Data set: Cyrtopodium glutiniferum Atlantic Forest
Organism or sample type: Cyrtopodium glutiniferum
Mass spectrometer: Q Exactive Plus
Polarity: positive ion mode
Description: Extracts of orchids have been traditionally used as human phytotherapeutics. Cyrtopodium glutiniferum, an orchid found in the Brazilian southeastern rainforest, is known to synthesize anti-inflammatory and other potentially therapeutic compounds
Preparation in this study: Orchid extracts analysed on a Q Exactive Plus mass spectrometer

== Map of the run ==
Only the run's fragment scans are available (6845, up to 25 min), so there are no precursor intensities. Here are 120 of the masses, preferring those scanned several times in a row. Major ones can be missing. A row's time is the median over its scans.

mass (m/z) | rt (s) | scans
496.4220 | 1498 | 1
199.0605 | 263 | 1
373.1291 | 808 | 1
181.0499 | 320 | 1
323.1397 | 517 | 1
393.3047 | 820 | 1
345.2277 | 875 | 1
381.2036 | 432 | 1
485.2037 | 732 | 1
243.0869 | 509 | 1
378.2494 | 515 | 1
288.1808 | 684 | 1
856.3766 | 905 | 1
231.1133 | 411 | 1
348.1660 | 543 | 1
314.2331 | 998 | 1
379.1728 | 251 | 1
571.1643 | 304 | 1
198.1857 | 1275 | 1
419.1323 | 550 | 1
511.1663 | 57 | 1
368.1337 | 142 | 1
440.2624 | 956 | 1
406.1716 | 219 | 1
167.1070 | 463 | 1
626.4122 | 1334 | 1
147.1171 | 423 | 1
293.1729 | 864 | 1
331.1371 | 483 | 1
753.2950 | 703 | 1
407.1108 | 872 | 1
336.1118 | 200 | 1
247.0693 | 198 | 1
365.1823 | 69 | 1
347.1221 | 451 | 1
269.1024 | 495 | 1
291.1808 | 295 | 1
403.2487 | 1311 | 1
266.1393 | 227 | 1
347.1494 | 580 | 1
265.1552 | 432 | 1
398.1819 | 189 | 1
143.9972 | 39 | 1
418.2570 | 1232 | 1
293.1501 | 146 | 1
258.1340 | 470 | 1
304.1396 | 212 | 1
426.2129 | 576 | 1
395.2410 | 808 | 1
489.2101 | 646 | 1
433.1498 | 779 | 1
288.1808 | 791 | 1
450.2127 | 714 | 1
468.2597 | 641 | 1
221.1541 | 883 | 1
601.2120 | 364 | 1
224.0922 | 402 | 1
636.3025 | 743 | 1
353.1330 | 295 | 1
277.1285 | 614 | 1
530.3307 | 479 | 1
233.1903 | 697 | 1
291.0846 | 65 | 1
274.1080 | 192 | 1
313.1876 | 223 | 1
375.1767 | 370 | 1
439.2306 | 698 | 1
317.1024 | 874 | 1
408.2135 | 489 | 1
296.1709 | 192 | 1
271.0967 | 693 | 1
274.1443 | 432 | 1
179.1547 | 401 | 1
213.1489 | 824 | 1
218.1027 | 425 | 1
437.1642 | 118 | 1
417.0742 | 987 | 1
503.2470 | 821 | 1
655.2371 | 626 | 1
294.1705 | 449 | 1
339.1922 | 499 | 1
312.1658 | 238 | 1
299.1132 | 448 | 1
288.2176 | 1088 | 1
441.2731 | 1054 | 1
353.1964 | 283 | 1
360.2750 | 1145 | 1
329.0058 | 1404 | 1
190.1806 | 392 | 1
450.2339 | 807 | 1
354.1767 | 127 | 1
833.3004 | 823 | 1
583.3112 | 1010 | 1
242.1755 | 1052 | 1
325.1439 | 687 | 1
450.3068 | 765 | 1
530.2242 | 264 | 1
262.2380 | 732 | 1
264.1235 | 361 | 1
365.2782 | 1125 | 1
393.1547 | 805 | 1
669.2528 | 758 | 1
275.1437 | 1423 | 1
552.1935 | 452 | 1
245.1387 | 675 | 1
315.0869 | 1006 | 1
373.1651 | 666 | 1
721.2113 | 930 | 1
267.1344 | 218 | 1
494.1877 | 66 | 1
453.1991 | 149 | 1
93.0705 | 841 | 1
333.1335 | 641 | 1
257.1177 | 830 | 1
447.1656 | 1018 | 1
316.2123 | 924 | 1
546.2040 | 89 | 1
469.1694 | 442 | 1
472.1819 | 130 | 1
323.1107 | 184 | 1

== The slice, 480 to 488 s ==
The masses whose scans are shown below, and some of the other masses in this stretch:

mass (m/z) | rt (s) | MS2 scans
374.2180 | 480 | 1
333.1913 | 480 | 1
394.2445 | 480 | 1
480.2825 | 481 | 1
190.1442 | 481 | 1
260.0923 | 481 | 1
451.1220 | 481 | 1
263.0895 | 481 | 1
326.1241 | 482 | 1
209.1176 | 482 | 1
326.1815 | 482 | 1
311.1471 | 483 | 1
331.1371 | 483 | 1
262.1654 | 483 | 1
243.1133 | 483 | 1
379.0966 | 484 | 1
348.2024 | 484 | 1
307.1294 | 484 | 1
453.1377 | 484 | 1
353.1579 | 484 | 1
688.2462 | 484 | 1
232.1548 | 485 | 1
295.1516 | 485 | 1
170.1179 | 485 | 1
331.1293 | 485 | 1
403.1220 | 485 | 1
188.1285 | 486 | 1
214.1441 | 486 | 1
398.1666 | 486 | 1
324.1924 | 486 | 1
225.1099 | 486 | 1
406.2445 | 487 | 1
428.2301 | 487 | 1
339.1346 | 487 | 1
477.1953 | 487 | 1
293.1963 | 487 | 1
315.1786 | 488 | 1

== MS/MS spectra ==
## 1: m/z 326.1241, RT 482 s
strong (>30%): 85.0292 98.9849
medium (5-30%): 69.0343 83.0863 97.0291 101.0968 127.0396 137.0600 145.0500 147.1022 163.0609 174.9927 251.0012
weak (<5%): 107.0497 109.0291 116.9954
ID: Tentative composition C15H20NO7+.
Peak assignments:
- 69.0343 C4H5O+
- 83.0863 C6H11+
- 85.0292 C4H5O2+
- 97.0291 C5H5O2+
- 101.0968 C6H13O+
- 107.0497 C7H7O+
- 109.0291 C6H5O2+
- 127.0396 C6H7O3+
- 137.0600 C8H9O2+
- 145.0500 C6H9O4+
- 147.1022 C7H15O3+
- 163.0609 C6H11O5+

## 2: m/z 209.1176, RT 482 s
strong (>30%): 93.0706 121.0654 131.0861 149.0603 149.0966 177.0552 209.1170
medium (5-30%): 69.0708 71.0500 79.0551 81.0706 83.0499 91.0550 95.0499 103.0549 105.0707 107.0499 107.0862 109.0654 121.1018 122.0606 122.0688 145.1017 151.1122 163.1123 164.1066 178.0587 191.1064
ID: Composition C12H17O3+; not identified further.
Peak assignments:
- 69.0708 C5H9+
- 71.0500 C4H7O+
- 79.0551 C6H7+
- 81.0706 C6H9+
- 83.0499 C5H7O+
- 91.0550 C7H7+
- 93.0706 C7H9+
- 95.0499 C6H7O+
- 103.0549 C8H7+
- 105.0707 C8H9+
- 107.0499 C7H7O+
- 107.0862 C8H11+
- 109.0654 C7H9O+
- 121.0654 C8H9O+ (loss of C4H8O2)
- 121.1018 C9H13+ (loss of C3H4O3)
- 131.0861 C10H11+ (loss of C2H6O3)
- 145.1017 C11H13+ (loss of CH2O2 + H2O)
- 149.0603 C9H9O2+ (loss of C3H8O)
- 149.0966 C10H13O+ (loss of C2H4O2)
- 151.1122 C10H15O+ (loss of C2H2O2)
- 163.1123 C11H15O+ (loss of CH2O2)
- 209.1170 C12H17O3+ precursor

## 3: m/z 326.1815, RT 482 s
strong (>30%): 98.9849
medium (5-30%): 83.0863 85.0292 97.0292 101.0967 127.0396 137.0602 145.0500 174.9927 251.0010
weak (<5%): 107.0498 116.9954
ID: Ion C13H28NO8+, likely [M+NH4]+ of C13H24O8; structure open. Much of the strong signal is not assigned to this ion.

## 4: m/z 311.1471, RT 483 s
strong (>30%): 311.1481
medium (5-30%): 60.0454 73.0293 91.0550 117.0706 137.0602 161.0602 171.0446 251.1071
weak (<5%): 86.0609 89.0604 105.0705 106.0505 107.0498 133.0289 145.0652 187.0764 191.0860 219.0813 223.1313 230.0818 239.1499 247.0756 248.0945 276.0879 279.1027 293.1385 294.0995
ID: Tentative composition C14H24NaO6+. This ion alone may not settle the call.
Peak assignments:
- 73.0293 C3H5O2+
- 89.0604 C4H9O2+
- 91.0550 C7H7+
- 105.0705 C8H9+
- 107.0498 C7H7O+
- 117.0706 C9H9+
- 133.0289 C8H5O2+
- 137.0602 C8H9O2+
- 145.0652 C10H9O+
- 161.0602 C10H9O2+
- 187.0764 C12H11O2+
- 223.1313 C11H20NaO3+ (loss of C3H4O3)
- 239.1499 C10H23O6+ (loss of C4HNa)
- 311.1481 C14H24NaO6+ precursor

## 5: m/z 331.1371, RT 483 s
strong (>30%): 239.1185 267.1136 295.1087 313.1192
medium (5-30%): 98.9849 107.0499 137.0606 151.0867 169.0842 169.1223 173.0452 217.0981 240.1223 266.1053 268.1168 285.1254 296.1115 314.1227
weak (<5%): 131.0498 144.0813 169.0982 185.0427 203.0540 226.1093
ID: Appears at about the same time as scan 3, and the two masses fit one molecule, C13H24O8, as [M+NH4]+ there and [M+Na]+ here. Without that clue: Low-mass fragments fit 137.0606 C8H9O2+, 107.0499 C7H7O+. No formula scored well. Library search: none.

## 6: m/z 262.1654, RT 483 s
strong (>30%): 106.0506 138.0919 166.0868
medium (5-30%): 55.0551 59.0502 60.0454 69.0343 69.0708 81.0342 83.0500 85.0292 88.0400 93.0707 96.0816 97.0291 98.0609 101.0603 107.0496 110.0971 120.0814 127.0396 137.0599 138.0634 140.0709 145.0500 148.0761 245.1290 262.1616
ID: Ion C12H24NO5+, likely [M+H]+ of C12H23NO5; structure open.
Peak assignments:
- 55.0551 C4H7+
- 59.0502 C3H7O+
- 60.0454 C2H6NO+
- 69.0343 C4H5O+
- 69.0708 C5H9+
- 81.0342 C5H5O+
- 83.0500 C5H7O+
- 85.0292 C4H5O2+
- 88.0400 C3H6NO2+
- 93.0707 C7H9+
- 96.0816 C6H10N+
- 97.0291 C5H5O2+
- 98.0609 C5H8NO+
- 101.0603 C5H9O2+
- 106.0506 C3H8NO3+
- 107.0496 C7H7O+
- 110.0971 C7H12N+
- 120.0814 C8H10N+
- 127.0396 C6H7O3+
- 137.0599 C8H9O2+
- 138.0919 C8H12NO+
- 140.0709 C7H10NO2+
- 145.0500 C6H9O4+
- 148.0761 C9H10NO+
- 166.0868 C9H12NO2+

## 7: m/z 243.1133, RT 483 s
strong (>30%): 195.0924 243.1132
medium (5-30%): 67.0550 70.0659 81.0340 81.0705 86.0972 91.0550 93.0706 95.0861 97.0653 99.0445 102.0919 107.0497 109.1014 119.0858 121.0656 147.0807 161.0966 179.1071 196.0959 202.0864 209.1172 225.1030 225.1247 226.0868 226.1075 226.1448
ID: Tentative composition C14H15N2O2+. This scan alone may not settle the call.
Peak assignments:
- 67.0550 C5H7+
- 70.0659 C4H8N+
- 81.0340 C5H5O+
- 81.0705 C6H9+
- 91.0550 C7H7+
- 93.0706 C7H9+
- 95.0861 C7H11+
- 97.0653 C6H9O+
- 99.0445 C5H7O2+
- 107.0497 C7H7O+
- 119.0858 C9H11+
- 121.0656 C8H9O+
- 147.0807 C10H11O+ (loss of C4H4N2O)
- 161.0966 C11H13O+ (loss of C3H2N2O)
- 195.0924 C13H11N2+ (loss of CH4O2)
- 202.0864 C12H12NO2+ (loss of C2H3N)
- 225.1030 C14H13N2O+ (loss of H2O)
- 226.0868 C14H12NO2+ (loss of NH3)
- 243.1132 C14H15N2O2+ precursor

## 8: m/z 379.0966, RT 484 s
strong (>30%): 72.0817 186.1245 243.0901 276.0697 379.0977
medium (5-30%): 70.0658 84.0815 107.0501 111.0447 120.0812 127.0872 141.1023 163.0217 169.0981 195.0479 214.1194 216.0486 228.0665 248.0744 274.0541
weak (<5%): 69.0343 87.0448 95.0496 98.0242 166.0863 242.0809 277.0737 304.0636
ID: Low-mass fragments fit 169.0981 C8H13N2O2+, 127.0872 C6H11N2O+, 120.0812 C8H10N+, 111.0447 C6H7O2+, 107.0501 C7H7O+, 98.0242 C4H4NO2+, 95.0496 C6H7O+, 87.0448 C4H7O2+, 84.0815 C5H10N+, 70.0658 C4H8N+, 69.0343 C4H5O+. Possible markers: 120.0812 (phenylalanine immonium), 70.0658 (proline immonium). No formula scored well. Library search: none.

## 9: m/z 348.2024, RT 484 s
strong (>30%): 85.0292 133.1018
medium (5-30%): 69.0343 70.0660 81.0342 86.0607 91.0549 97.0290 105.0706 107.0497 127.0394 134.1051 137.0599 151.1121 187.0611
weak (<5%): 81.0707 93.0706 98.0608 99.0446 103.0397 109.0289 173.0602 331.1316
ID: Ion C16H30NO7+, likely [M+NH4]+ of C16H26O7; structure open.
Peak assignments:
- 69.0343 C4H5O+
- 81.0342 C5H5O+
- 81.0707 C6H9+
- 85.0292 C4H5O2+
- 91.0549 C7H7+
- 93.0706 C7H9+
- 97.0290 C5H5O2+
- 99.0446 C5H7O2+
- 103.0397 C4H7O3+
- 105.0706 C8H9+
- 107.0497 C7H7O+
- 109.0289 C6H5O2+
- 127.0394 C6H7O3+
- 133.1018 C10H13+
- 137.0599 C8H9O2+
- 151.1121 C10H15O+
- 173.0602 C11H9O2+
- 187.0611 C8H11O5+

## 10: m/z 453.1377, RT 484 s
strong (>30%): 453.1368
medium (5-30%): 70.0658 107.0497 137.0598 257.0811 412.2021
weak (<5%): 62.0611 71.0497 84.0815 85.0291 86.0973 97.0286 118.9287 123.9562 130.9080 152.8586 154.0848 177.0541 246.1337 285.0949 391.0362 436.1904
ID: Low-mass fragments fit 107.0497 C7H7O+, 97.0286 C5H5O2+, 86.0973 C5H12N+, 85.0291 C4H5O2+, 84.0815 C5H10N+, 71.0497 C4H7O+, 70.0658 C4H8N+. Possible markers: 86.0973 (leucine or isoleucine immonium), 84.0815 (lysine or pipecolate immonium), 70.0658 (proline immonium). No formula scored well. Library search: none.

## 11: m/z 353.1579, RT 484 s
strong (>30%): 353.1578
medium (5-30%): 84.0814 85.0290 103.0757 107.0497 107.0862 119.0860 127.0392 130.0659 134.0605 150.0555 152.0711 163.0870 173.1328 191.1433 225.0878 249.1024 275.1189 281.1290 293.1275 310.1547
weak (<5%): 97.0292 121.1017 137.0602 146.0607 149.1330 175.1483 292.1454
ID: Comes out with scan 9, and the two masses fit one molecule, C16H26O7, as [M+NH4]+ there and [M+Na]+ here. Without that clue: Low-mass fragments fit 163.0870 C9H11N2O+, 152.0711 C8H10NO2+, 149.1330 C11H17+, 134.0605 C8H8NO+, 130.0659 C9H8N+, 127.0392 C6H7O3+, 121.1017 C9H13+, 119.0860 C9H11+, 107.0862 C8H11+, 107.0497 C7H7O+, 103.0757 C5H11O2+, 97.0292 C5H5O2+, 85.0290 C4H5O2+, 84.0814 C5H10N+. Possible markers: 130.0659 (indole methylene), 84.0814 (lysine or pipecolate immonium). No formula scored well. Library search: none.

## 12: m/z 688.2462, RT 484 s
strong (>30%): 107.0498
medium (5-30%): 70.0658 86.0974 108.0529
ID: Ion C30H42NO17+, likely [M+NH4]+ of C30H38O17; structure open.
Peak assignments:
- 107.0498 C7H7O+

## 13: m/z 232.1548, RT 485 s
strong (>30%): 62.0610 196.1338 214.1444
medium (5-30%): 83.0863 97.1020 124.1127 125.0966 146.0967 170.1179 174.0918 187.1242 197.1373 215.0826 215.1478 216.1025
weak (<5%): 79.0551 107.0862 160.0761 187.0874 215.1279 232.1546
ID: Composition C11H22NO4+; not identified further.
Peak assignments:
- 62.0610 C2H8NO+
- 79.0551 C6H7+
- 83.0863 C6H11+
- 97.1020 C7H13+
- 107.0862 C8H11+
- 124.1127 C8H14N+
- 125.0966 C8H13O+
- 146.0967 C10H12N+
- 170.1179 C9H16NO2+ (loss of C2H6O2)
- 196.1338 C11H18NO2+ (loss of 2 H2O)
- 214.1444 C11H20NO3+ (loss of H2O)
- 232.1546 C11H22NO4+ precursor

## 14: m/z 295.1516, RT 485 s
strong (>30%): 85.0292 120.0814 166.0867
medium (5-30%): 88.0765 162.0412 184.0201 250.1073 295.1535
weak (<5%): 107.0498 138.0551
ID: Low-mass fragments fit 120.0814 C8H10N+, 88.0765 C4H10NO+, 85.0292 C4H5O2+. Possible markers: 120.0814 (phenylalanine immonium). No formula scored well. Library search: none.

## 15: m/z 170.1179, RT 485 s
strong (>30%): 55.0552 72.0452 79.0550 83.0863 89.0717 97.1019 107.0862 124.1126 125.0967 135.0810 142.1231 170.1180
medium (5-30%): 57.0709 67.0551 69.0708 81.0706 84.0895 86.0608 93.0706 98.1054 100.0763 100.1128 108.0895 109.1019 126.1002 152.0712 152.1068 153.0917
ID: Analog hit: Azelaic acid | O=C(O)CCCCCCCC(=O)O | [M+H-H2O]+ | delta -0.9840 | +HN -O. That gives C9H16NO2+. The formula is firmer than the structure.
Peak assignments:
- 55.0552 C4H7+
- 67.0551 C5H7+
- 69.0708 C5H9+
- 72.0452 C3H6NO+ (loss of C6H10O)
- 79.0550 C6H7+ (loss of C3H9NO2)
- 81.0706 C6H9+ (loss of C3H7NO2)
- 83.0863 C6H11+ (loss of C3H5NO2)
- 93.0706 C7H9+ (loss of C2H7NO2)
- 97.1019 C7H13+ (loss of C2H3NO2)
- 100.1128 C6H14N+ (loss of C3H2O2)
- 107.0862 C8H11+ (loss of CH5NO2)
- 124.1126 C8H14N+ (loss of CH2O2)
- 125.0967 C8H13O+ (loss of CH3NO)
- 135.0810 C9H11O+ (loss of H2O + NH3)
- 152.1068 C9H14NO+ (loss of H2O)
- 153.0917 C9H13O2+ (loss of NH3)
- 170.1180 C9H16NO2+ precursor

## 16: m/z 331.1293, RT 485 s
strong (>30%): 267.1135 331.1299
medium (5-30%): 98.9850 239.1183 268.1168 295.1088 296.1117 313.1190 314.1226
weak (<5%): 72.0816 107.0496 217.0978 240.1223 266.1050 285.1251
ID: Tentative composition C17H19N2O5+. This scan alone may not settle the call.
Peak assignments:
- 72.0816 C4H10N+
- 107.0496 C7H7O+
- 217.0978 C12H13N2O2+
- 239.1183 C15H15N2O+ (loss of C2H4O4)
- 267.1135 C16H15N2O2+ (loss of CH2O2 + H2O)
- 285.1251 C16H17N2O3+ (loss of CH2O2)
- 295.1088 C17H15N2O3+ (loss of 2 H2O)
- 313.1190 C17H17N2O4+ (loss of H2O)
- 331.1299 C17H19N2O5+ precursor

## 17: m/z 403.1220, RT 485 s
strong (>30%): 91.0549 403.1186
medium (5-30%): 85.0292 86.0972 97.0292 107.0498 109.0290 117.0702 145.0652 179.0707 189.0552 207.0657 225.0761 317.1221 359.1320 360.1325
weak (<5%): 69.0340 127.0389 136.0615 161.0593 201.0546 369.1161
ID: Losses from the precursor: C3H2O3 to 317.1221. Low-mass fragments fit 145.0652 C10H9O+, 117.0702 C9H9+, 109.0290 C6H5O2+, 107.0498 C7H7O+, 97.0292 C5H5O2+, 91.0549 C7H7+, 86.0972 C5H12N+, 85.0292 C4H5O2+. Possible markers: 91.0549 (benzyl or tropylium), 86.0972 (leucine or isoleucine immonium). No formula scored well. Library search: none.

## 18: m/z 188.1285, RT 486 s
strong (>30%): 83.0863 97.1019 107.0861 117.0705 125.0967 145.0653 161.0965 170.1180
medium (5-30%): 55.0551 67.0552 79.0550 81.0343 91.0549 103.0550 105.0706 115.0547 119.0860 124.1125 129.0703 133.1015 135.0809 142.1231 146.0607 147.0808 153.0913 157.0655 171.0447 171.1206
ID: Composition C9H18NO3+; not identified further.
Peak assignments:
- 55.0551 C4H7+
- 67.0552 C5H7+
- 79.0550 C6H7+
- 81.0343 C5H5O+
- 83.0863 C6H11+
- 91.0549 C7H7+
- 97.1019 C7H13+ (loss of C2H5NO3)
- 103.0550 C8H7+
- 105.0706 C8H9+
- 107.0861 C8H11+
- 117.0705 C9H9+
- 124.1125 C8H14N+ (loss of CH2O2 + H2O)
- 125.0967 C8H13O+ (loss of CH5NO2)
- 135.0809 C9H11O+ (loss of 2 H2O + NH3)
- 142.1231 C8H16NO+ (loss of CH2O2)
- 153.0913 C9H13O2+ (loss of H2O + NH3)
- 170.1180 C9H16NO2+ (loss of H2O)

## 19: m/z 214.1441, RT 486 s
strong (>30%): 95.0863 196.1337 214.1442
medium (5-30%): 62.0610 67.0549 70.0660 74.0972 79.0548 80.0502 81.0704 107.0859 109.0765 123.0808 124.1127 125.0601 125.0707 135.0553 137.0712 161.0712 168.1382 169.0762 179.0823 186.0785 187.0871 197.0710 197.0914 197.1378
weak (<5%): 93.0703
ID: Composition C11H20NO3+; not identified further.
Peak assignments:
- 62.0610 C2H8NO+
- 67.0549 C5H7+
- 70.0660 C4H8N+
- 74.0972 C4H12N+
- 79.0548 C6H7+
- 80.0502 C5H6N+
- 81.0704 C6H9+
- 93.0703 C7H9+
- 95.0863 C7H11+
- 107.0859 C8H11+
- 123.0808 C8H11O+ (loss of C3H9NO2)
- 124.1127 C8H14N+ (loss of C3H6O3)
- 125.0601 C7H9O2+ (loss of C4H11NO)
- 168.1382 C10H18NO+ (loss of CH2O2)
- 196.1337 C11H18NO2+ (loss of H2O)
- 214.1442 C11H20NO3+ precursor

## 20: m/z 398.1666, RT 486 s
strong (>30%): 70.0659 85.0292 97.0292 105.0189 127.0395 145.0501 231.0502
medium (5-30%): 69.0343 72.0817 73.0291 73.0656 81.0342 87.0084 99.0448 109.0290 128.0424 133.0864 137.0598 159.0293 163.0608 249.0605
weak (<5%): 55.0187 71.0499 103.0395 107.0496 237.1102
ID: Composition C15H28NO11+; not identified further.
Peak assignments:
- 55.0187 C3H3O+
- 69.0343 C4H5O+
- 71.0499 C4H7O+
- 73.0291 C3H5O2+
- 73.0656 C4H9O+
- 81.0342 C5H5O+
- 85.0292 C4H5O2+
- 87.0084 C3H3O3+
- 97.0292 C5H5O2+
- 99.0448 C5H7O2+
- 103.0395 C4H7O3+
- 105.0189 C3H5O4+
- 107.0496 C7H7O+
- 109.0290 C6H5O2+
- 127.0395 C6H7O3+
- 133.0864 C6H13O3+
- 137.0598 C8H9O2+
- 145.0501 C6H9O4+
- 159.0293 C6H7O5+
- 163.0608 C6H11O5+

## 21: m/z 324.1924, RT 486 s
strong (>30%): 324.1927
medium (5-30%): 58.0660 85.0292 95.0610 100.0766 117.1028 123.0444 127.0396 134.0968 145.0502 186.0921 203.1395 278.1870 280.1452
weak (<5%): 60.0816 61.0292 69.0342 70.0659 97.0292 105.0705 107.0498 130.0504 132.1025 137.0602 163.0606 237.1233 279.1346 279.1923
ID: Losses from the precursor: CH2O2 to 278.1870. Low-mass fragments fit 145.0502 C6H9O4+, 134.0968 C9H12N+, 132.1025 C6H14NO2+, 130.0504 C5H8NO3+, 127.0396 C6H7O3+, 123.0444 C7H7O2+, 117.1028 C5H13N2O+, 107.0498 C7H7O+, 105.0705 C8H9+, 100.0766 C5H10NO+, 97.0292 C5H5O2+, 95.0610 C5H7N2+, 85.0292 C4H5O2+, 70.0659 C4H8N+, 69.0342 C4H5O+, 61.0292 C2H5O2+, 60.0816 C3H10N+. Possible markers: 85.0292 (the acylcarnitine marker), 70.0659 (proline immonium). No formula scored well. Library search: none.

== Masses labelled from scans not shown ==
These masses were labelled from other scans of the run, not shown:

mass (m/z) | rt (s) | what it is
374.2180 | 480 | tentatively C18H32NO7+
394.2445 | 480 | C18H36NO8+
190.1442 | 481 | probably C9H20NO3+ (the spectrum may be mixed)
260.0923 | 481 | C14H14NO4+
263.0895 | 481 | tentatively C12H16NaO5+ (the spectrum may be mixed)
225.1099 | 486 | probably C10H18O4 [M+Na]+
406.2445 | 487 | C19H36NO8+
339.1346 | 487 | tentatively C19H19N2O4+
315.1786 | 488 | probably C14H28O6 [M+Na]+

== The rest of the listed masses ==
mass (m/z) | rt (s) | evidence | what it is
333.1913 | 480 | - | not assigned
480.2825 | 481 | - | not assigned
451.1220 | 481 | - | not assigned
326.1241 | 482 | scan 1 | tentatively C15H20NO7+
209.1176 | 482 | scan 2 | C12H17O3+
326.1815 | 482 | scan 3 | probably C13H24O8 [M+NH4]+ (the spectrum may be mixed)
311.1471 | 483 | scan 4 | tentatively C14H24NaO6+
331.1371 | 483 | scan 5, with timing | probably [M+Na]+ of the molecule that gives 326.1815 (C13H24O8)
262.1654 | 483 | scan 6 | probably C12H23NO5 [M+H]+
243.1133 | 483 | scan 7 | tentatively C14H15N2O2+
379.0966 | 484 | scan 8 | not assigned
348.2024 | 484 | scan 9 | probably C16H26O7 [M+NH4]+
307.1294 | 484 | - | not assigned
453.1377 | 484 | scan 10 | not assigned
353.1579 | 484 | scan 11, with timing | probably [M+Na]+ of the molecule that gives 348.2024 (C16H26O7)
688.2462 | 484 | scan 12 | probably C30H38O17 [M+NH4]+
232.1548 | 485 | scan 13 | C11H22NO4+
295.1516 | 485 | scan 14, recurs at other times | not assigned (perhaps background, or a peak's tail)
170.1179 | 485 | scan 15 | C9H16NO2+
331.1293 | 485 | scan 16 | tentatively C17H19N2O5+
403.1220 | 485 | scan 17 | not assigned
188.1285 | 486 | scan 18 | C9H18NO3+
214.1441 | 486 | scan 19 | C11H20NO3+
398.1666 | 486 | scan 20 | C15H28NO11+
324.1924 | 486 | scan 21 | not assigned
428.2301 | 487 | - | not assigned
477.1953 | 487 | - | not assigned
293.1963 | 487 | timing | probably [M+H]+ of the molecule that gives 315.1786 (C14H28O6)

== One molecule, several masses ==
- At 482 s, 2 masses probably come from one molecule, C13H24O8: 326.1815 [M+NH4]+ and 331.1371 [M+Na]+.
- At 484 s, 2 masses probably come from one molecule, C16H26O7: 348.2024 [M+NH4]+ and 353.1579 [M+Na]+.
- At 488 s, 2 masses probably come from one molecule, C14H28O6: 315.1786 [M+Na]+ and 293.1963 [M+H]+.